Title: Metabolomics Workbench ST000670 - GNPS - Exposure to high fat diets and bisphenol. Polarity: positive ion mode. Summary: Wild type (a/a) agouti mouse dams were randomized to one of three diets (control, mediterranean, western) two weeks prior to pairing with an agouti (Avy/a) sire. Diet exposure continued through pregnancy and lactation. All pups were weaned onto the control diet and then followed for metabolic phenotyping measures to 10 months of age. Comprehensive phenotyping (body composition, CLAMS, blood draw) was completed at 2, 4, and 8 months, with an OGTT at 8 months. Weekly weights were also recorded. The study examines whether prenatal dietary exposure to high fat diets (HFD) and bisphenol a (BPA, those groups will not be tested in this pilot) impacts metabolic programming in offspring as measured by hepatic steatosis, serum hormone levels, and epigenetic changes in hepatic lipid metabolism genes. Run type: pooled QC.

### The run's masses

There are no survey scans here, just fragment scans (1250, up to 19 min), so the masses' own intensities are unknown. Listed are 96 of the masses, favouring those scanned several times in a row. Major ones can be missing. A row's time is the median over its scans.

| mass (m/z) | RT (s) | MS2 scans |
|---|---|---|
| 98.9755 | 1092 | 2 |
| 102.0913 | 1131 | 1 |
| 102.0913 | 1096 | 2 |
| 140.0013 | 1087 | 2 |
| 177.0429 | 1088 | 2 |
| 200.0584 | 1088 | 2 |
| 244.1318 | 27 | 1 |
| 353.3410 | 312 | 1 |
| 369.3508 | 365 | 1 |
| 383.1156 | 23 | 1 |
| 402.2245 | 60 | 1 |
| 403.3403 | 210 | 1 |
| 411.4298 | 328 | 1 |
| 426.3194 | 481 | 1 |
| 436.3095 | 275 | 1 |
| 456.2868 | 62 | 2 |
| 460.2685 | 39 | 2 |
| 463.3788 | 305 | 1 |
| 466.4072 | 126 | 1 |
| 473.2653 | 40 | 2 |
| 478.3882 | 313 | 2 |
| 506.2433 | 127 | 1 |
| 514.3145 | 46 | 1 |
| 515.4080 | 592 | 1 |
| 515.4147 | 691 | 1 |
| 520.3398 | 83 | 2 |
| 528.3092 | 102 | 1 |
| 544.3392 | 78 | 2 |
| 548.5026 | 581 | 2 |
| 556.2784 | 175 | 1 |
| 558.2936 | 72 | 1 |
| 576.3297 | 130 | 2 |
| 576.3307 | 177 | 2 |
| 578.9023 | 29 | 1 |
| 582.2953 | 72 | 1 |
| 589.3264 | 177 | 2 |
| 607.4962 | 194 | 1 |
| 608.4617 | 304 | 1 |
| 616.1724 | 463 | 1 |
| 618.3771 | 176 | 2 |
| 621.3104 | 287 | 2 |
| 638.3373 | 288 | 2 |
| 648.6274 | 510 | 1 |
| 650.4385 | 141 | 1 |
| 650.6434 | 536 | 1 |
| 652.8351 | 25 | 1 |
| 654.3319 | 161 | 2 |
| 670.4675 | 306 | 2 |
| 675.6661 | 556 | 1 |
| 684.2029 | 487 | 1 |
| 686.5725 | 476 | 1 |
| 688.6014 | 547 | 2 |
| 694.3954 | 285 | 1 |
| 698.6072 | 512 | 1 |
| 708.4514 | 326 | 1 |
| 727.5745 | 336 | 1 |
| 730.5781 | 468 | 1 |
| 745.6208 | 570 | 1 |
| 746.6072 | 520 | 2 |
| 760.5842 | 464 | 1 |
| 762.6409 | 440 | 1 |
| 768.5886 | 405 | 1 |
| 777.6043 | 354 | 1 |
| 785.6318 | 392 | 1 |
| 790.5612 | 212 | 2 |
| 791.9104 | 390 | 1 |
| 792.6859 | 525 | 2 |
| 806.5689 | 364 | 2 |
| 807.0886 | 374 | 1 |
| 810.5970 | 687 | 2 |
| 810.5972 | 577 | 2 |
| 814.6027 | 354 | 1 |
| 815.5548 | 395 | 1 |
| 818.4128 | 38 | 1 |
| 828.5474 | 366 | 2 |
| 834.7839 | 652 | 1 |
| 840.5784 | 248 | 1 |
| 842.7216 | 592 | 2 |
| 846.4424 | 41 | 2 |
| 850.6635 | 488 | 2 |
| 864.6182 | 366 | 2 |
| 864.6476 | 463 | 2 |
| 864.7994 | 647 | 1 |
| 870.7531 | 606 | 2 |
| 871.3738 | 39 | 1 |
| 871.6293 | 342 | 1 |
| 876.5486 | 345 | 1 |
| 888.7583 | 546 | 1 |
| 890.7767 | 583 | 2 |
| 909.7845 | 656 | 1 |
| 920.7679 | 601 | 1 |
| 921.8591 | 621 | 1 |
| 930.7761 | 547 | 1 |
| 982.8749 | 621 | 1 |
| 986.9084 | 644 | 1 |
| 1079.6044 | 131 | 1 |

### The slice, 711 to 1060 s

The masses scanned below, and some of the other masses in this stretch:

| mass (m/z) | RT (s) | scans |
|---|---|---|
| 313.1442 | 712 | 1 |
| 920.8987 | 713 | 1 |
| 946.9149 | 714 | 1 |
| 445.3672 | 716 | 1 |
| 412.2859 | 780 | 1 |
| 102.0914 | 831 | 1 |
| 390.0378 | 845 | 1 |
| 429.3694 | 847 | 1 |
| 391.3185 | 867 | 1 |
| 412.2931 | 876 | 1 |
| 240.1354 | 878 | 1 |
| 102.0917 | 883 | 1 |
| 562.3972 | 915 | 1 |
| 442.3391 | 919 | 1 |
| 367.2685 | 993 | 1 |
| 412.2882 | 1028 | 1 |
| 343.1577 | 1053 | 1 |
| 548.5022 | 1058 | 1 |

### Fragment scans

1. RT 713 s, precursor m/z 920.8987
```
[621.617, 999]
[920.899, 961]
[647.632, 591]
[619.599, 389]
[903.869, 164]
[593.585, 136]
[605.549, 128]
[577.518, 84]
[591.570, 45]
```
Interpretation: Ion formula probably C59H118NO5+.
Peaks: 920.899 C59H118NO5+ precursor; 903.869 C59H115O5+; 647.632 C43H83O3+; 621.617 C41H81O3+; 619.599 C41H79O3+; 593.585 C39H77O3+; 591.570 C39H75O3+

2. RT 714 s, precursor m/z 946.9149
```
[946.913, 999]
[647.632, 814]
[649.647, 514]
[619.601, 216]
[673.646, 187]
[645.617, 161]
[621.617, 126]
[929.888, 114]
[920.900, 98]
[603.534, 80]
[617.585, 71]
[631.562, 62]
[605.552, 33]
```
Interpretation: Ion formula probably C61H120NO5+.
Peaks: 946.913 C61H120NO5+ precursor; 929.888 C61H117O5+; 920.900 C59H118NO5+; 673.646 C45H85O3+; 649.647 C43H85O3+; 647.632 C43H83O3+; 645.617 C43H81O3+; 621.617 C41H81O3+; 619.601 C41H79O3+; 617.585 C41H77O3+; 605.552 C39H73O4+

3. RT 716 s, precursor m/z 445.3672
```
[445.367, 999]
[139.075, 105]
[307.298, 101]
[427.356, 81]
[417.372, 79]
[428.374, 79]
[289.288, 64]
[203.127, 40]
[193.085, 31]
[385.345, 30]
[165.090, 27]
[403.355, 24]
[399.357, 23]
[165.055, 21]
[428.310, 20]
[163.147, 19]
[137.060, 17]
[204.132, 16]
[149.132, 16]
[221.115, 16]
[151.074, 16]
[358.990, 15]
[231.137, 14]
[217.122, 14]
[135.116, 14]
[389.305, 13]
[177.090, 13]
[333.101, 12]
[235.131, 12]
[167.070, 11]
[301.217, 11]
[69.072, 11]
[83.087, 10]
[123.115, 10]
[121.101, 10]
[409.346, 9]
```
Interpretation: The ion is C29H49O3+. Confidence 0.98.
Peaks: 445.367 C29H49O3+ precursor; 427.356 C29H47O2+; 417.372 C28H49O2+; 409.346 C29H45O+; 403.355 C27H47O2+; 389.305 C25H41O3+; 385.345 C27H45O+; 307.298 C21H39O+; 301.217 C20H29O2+; 289.288 C21H37+; 231.137 C15H19O2+; 217.122 C14H17O2+; 193.085 C11H13O3+; 177.090 C11H13O2+; 167.070 C9H11O3+; 165.090 C10H13O2+; 165.055 C9H9O3+; 151.074 C9H11O2+; 149.132 C11H17+; 139.075 C8H11O2+; 137.060 C8H9O2+; 135.116 C10H15+; 121.101 C9H13+

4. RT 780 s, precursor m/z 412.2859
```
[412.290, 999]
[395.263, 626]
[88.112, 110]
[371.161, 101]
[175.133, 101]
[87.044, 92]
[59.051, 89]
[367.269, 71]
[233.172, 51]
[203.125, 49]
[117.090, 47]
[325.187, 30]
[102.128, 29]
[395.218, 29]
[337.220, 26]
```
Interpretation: Low-mass fragments fit 88.112 C5H14N+, 87.044 C4H7O2+.

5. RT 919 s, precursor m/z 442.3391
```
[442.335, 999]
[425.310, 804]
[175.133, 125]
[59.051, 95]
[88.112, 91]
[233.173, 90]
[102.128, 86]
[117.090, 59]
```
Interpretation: Likely PPG (7), CC(O)COC(C)COC(C)COC(C)COC(C)COC(C)COC(C)CO or a close isomer (C21H44O8, [M+NH4]+). Confidence 0.76. Class: Organooxygen compounds.
Candidates for C21H44O8 [M+NH4]+, with the chance of each: PPG (7), CC(O)COC(C)COC(C)COC(C)COC(C)COC(C)COC(C)CO (20%); CC(O)COCC(C)OCC(C)OCC(C)OCC(C)OCC(C)OCC(C)O (7%); OCCCOCCCOCCCOCCCOCCCOCCCOCCCO (6%); not listed (67%)
Peaks: 442.335 C21H48NO8+ precursor; 425.310 C21H45O8+; 233.173 C12H25O4+; 175.133 C9H19O3+; 117.090 C6H13O2+

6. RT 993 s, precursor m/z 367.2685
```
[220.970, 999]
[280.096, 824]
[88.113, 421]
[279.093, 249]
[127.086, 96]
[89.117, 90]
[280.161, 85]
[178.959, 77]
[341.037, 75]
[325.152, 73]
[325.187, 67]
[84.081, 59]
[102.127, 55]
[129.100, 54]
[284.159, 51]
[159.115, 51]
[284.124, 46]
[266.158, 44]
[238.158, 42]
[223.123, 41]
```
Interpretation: Low-mass fragments fit 102.127 C6H16N+, 88.113 C5H14N+, 84.081 C5H10N+.

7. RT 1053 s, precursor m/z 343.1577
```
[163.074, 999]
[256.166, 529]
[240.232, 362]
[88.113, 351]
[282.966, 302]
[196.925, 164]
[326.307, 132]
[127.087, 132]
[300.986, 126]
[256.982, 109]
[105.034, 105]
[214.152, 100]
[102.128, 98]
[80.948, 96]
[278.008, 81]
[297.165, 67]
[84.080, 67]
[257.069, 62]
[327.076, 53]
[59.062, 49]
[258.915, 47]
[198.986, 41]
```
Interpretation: Low-mass fragments fit 127.087 C6H11N2O+, 102.128 C6H16N+, 84.080 C5H10N+.

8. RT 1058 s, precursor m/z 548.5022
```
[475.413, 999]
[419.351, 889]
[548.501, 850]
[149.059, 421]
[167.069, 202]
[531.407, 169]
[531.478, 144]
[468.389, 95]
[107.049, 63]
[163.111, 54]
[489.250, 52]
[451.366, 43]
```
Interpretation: Precursor loses NH3 to 531.478. Low-mass fragments fit 107.049 C7H7O+.

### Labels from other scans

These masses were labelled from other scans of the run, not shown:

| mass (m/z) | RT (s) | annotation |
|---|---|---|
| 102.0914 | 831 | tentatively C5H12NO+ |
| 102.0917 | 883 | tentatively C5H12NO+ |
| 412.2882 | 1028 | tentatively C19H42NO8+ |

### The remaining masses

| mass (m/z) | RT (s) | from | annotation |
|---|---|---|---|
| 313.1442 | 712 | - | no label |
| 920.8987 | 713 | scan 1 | tentatively C59H118NO5+ |
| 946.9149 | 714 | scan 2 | tentatively C61H120NO5+ |
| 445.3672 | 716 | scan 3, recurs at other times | C29H49O3+ (perhaps background, or a peak's tail) |
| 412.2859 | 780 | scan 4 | no label |
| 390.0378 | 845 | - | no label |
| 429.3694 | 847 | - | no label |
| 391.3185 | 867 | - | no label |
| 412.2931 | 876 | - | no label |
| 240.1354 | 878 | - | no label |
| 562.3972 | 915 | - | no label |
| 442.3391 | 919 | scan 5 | likely PPG (7) or an isomer, C21H44O8 [M+NH4]+, usually a lab contaminant |
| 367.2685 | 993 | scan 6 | no label |
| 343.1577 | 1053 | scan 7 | no label |
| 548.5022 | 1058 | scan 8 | no label |